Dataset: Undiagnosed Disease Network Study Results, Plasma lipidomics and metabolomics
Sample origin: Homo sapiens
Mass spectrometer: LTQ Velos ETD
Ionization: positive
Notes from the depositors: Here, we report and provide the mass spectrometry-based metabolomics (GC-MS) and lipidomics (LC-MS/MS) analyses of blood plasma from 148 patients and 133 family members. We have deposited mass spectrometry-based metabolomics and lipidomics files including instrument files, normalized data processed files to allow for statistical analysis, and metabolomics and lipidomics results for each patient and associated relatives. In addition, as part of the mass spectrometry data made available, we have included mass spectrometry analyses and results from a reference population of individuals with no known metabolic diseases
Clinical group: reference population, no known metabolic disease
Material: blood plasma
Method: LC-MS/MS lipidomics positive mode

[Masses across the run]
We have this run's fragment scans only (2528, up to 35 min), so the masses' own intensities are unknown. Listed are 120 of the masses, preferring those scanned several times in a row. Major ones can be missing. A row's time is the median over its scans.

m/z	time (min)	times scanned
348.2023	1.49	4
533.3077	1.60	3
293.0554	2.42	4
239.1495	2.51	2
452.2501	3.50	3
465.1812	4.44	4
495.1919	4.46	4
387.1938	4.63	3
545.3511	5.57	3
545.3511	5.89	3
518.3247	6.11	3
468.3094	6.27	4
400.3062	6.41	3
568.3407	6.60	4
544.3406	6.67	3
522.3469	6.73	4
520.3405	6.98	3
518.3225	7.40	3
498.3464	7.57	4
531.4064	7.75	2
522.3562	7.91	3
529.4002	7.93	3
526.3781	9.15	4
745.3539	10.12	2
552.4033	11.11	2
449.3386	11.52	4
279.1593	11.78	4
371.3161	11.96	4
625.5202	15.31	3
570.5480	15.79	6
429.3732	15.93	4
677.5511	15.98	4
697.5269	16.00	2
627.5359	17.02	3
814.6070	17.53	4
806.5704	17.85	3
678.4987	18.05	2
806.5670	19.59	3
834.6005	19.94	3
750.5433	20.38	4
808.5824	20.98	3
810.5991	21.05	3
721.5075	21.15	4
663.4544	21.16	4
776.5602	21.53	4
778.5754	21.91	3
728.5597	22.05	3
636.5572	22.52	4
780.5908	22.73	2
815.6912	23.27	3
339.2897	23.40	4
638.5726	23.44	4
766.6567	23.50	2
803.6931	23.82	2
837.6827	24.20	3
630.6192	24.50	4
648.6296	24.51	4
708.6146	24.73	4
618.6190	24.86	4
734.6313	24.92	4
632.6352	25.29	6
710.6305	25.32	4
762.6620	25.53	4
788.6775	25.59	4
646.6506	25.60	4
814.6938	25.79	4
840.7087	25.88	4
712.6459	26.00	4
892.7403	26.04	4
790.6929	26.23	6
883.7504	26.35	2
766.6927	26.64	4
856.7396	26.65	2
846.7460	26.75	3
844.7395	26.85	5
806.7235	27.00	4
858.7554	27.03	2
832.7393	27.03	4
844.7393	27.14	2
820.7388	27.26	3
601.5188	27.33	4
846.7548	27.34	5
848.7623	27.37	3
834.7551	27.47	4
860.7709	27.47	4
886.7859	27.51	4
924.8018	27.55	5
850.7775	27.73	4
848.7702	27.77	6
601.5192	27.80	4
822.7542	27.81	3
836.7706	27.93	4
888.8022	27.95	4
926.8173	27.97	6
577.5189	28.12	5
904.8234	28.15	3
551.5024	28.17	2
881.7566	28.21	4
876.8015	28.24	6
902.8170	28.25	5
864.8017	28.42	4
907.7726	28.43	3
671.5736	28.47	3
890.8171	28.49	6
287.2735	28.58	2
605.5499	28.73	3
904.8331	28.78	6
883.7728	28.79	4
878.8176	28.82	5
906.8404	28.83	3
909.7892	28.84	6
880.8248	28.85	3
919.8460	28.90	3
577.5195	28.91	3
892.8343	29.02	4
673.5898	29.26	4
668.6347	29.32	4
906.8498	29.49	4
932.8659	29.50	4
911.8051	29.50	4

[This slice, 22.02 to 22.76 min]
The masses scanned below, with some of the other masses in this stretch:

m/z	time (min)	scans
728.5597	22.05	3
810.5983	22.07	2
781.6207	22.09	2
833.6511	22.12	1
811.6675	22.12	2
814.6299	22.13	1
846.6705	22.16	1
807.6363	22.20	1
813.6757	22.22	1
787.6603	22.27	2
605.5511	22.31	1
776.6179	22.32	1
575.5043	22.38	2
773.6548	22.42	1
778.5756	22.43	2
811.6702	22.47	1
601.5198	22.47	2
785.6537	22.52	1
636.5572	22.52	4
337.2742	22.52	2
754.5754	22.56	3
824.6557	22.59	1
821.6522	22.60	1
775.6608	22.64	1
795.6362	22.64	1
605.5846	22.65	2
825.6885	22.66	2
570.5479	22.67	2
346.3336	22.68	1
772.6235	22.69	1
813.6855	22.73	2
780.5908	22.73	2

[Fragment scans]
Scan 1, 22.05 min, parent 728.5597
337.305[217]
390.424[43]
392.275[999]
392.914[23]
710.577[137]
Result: Ion formula C41H79NO7P+; adduct and structure open. A better scan would help confirm this.

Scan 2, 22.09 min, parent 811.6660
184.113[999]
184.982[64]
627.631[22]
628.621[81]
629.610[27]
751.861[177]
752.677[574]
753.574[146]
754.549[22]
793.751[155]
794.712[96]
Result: Tentative composition C47H92N2O6P+. A better scan would help confirm this.

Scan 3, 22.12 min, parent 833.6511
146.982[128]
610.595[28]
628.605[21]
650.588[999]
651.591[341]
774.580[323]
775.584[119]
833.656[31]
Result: C47H91N2NaO6P+; most likely C47H91N2O6P as [M+Na]+. No structure assigned. (p = 1.00). Likely class: Sphingolipids.
Peak assignments: 146.982 C2H5NaO4P+ | 774.580 C44H82NNaO6P+ loss of C3H9N | 833.656 precursor

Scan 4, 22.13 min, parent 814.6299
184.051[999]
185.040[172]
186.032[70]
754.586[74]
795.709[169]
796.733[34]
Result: Tentative composition C46H89NO8P+. A better scan would help confirm this.

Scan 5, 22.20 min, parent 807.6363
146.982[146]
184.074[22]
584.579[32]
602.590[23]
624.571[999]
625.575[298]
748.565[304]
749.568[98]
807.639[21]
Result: [M+Na]+ of SM 40:2;O2, C45H89N2O6P. (p = 0.94).
Peak assignments: 146.982 C2H5NaO4P+ | 748.565 C42H80NNaO6P+ loss of C3H9N | 807.639 precursor

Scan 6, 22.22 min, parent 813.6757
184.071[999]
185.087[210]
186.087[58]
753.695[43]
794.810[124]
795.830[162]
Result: Tentative composition C47H92N2O6P+. The selected precursor is its M+2 isotope peak.

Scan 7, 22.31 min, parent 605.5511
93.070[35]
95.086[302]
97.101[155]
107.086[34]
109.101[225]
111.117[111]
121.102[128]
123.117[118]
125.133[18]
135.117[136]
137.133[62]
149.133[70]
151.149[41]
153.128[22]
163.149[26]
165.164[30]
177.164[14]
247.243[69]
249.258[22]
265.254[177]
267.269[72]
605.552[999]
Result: C39H73O4+; most likely C39H74O5 as [M+H-H2O]+. No structure assigned. (p = 0.95). Likely class: Glycerolipids.
Peak assignments: 93.070 C7H9+ | 95.086 C7H11+ | 97.101 C7H13+ | 107.086 C8H11+ | 109.101 C8H13+ | 111.117 C8H15+ | 121.102 C9H13+ | 123.117 C9H15+ | 125.133 C9H17+ | 135.117 C10H15+ | 137.133 C10H17+ | 149.133 C11H17+ | 151.149 C11H19+ | 153.128 C10H17O+ | 163.149 C12H19+ | 165.164 C12H21+ | 177.164 C13H21+ | 247.243 C18H31+ | 249.258 C18H33+ | 265.254 C18H33O+ | 267.269 C18H35O+ | 605.552 precursor

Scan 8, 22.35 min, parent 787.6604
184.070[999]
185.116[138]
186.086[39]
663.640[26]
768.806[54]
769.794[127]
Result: Tentative composition C45H90N2O6P+. The selected precursor is its M+2 isotope peak.

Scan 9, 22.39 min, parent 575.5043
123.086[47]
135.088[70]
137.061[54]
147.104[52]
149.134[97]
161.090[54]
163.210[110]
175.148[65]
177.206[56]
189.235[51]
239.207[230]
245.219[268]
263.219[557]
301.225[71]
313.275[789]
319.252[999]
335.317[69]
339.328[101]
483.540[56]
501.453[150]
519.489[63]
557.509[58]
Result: Tentative composition C37H67O4+. A better scan would help confirm this.

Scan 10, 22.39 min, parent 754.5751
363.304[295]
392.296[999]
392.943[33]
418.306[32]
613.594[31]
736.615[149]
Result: Tentative composition C43H81NO7P+. (p = 0.75).
Peak assignments: 392.296 C27H38NO+

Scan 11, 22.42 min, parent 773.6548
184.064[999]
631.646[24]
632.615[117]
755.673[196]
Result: Likely the lipid PE-Cer 42:1;O2 (C44H89N2O6P, [M+H]+). A better scan would help confirm this. (p = 0.76)

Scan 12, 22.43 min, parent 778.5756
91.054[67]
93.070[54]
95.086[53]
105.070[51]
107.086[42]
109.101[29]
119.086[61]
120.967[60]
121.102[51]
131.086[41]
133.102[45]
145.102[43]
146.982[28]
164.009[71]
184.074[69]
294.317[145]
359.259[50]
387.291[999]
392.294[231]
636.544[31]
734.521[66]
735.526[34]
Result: Ion formula C45H81NO7P+; adduct and structure open. (p = 1.00). Likely class: Glycerophospholipids.
Peak assignments: 91.054 C7H7+ | 93.070 C7H9+ | 95.086 C7H11+ | 105.070 C8H9+ | 107.086 C8H11+ | 119.086 C9H11+ | 121.102 C9H13+ | 131.086 C10H11+ | 133.102 C10H13+ | 145.102 C11H13+ | 184.074 C5H15NO4P+ | 294.317 C20H40N+ | 359.259 C23H35O3+ | 387.291 C25H39O3+

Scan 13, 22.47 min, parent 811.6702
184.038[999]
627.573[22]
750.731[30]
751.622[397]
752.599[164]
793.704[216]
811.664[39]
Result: A weak lead: SM 42:3;O2, C47H91N2O6P, [M+H]+. (p = 0.54).
Peak assignments: 184.038 C4H11NO5P+ | 752.599 C44H83NO6P+ loss of C3H9N | 811.664 precursor

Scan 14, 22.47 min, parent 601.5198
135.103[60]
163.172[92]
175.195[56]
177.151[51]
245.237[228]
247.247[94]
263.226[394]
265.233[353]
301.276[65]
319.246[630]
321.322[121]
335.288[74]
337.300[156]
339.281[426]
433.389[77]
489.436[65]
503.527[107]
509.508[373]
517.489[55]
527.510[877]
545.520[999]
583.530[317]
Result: Tentative composition C39H69O4+. A better scan would help confirm this.

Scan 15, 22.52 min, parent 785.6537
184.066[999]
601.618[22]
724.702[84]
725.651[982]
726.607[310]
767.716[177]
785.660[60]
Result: Likely the lipid SM 40:2;O2 (C45H89N2O6P, [M+H]+). (p = 0.83)

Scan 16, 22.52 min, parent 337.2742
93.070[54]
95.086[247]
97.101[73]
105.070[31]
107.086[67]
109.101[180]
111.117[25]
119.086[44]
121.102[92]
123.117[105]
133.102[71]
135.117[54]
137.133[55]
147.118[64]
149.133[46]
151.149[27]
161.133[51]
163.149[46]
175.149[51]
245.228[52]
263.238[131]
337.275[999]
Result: A weak lead: MG 18:2, C21H38O4, [M+H-H2O]+. (p = 0.65).
Peak assignments: 93.070 C7H9+ | 95.086 C7H11+ | 97.101 C7H13+ | 105.070 C8H9+ | 107.086 C8H11+ | 109.101 C8H13+ | 111.117 C8H15+ | 119.086 C9H11+ | 121.102 C9H13+ | 123.117 C9H15+ | 133.102 C10H13+ | 135.117 C10H15+ | 137.133 C10H17+ | 147.118 C11H15+ | 149.133 C11H17+ | 151.149 C11H19+ | 161.133 C12H17+ | 163.149 C12H19+ | 175.149 C13H19+ | 245.228 C18H29+ loss of C3H8O3 | 263.238 C18H31O+ loss of C3H6O2 | 337.275 precursor

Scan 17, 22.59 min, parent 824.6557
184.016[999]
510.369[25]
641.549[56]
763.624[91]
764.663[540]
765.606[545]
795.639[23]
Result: C48H91NO7P+; most likely C48H90NO7P as [M+H]+. No structure assigned. A better scan would help confirm this. (p = 0.84).
Peak assignments: 184.016 C7H7NO3P+ | 765.606 C45H84NO6P+•

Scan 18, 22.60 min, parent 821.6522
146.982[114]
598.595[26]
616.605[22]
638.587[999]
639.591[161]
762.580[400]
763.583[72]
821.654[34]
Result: C46H91N2NaO6P+; most likely C46H91N2O6P as [M+Na]+. No structure assigned. (p = 0.99).
Peak assignments: 146.982 C2H5NaO4P+ | 762.580 C43H82NNaO6P+ loss of C3H9N | 821.654 precursor

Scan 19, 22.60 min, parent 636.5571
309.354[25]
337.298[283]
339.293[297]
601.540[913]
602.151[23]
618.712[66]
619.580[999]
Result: Tentative composition C39H74NO5+.

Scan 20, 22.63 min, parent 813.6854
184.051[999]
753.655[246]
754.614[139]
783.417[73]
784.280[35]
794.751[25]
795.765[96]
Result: Likely the lipid SM 42:2;O2 (C47H93N2O6P, [M+H]+). (p = 0.78).
Peak assignments: 753.655 C46H90O5P+ loss of CH4N2O | 754.614 C44H85NO6P+ loss of C3H9N

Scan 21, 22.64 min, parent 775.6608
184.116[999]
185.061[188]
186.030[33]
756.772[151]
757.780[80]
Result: Tentative composition C44H90N2O6P+. The selected precursor is its M+2 isotope peak.

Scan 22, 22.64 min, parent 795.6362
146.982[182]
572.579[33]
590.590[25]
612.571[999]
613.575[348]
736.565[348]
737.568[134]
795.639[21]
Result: C44H89N2NaO6P+; most likely C44H89N2O6P as [M+Na]+. No structure assigned. (p = 0.78).
Peak assignments: 146.982 C2H5NaO4P+ | 736.565 C41H80NNaO6P+ loss of C3H9N | 795.639 precursor

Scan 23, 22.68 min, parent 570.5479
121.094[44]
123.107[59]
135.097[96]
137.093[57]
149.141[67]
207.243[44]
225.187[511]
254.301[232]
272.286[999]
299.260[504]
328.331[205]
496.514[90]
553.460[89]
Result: Tentative composition C35H72NO4+. A better scan would help confirm this.

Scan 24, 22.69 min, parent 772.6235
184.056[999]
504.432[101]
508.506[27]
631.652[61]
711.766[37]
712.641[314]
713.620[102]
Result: Tentative composition C44H87NO7P+. A better scan would help confirm this.

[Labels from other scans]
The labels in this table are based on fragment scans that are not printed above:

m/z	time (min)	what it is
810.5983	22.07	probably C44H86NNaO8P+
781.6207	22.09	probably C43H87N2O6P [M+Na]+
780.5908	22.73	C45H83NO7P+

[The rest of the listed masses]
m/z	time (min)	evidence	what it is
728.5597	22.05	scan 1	probably C41H79NO7P+
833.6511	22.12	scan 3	probably C47H91N2O6P [M+Na]+
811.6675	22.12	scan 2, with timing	probably [M+H]+ of the molecule that gives 833.6511 (C47H91N2O6P)
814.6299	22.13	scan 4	tentatively C46H89NO8P+
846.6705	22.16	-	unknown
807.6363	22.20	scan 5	SM 40:2;O2, C45H89N2O6P [M+Na]+
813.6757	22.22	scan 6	perhaps an isotope peak of C47H92N2O6P+
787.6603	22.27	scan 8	perhaps an isotope peak of C45H90N2O6P+
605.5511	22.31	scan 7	probably C39H74O5 [M+H-H2O]+
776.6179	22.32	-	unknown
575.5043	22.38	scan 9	tentatively C37H67O4+
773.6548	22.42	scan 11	likely PE-Cer 42:1;O2, C44H89N2O6P [M+H]+
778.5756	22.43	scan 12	C45H81NO7P+
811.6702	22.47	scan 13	tentatively SM 42:3;O2, C47H91N2O6P [M+H]+
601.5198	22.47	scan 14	tentatively C39H69O4+
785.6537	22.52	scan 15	likely SM 40:2;O2, C45H89N2O6P [M+H]+
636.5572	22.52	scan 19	tentatively C39H74NO5+
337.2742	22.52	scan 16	tentatively MG 18:2, C21H38O4 [M+H-H2O]+
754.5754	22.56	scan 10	tentatively C43H81NO7P+
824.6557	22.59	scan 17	probably C48H90NO7P [M+H]+
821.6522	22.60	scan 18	probably C46H91N2O6P [M+Na]+
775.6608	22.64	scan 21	perhaps an isotope peak of C44H90N2O6P+
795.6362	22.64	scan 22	probably C44H89N2O6P [M+Na]+
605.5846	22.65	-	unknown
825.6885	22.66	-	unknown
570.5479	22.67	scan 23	tentatively C35H72NO4+
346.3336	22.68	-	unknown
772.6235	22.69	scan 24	tentatively C44H87NO7P+
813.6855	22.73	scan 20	likely SM 42:2;O2, C47H93N2O6P [M+H]+

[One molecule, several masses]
- At 22.12 min, 2 masses probably come from one molecule, C47H91N2O6P: 833.6511 [M+Na]+ and 811.6675 [M+H]+.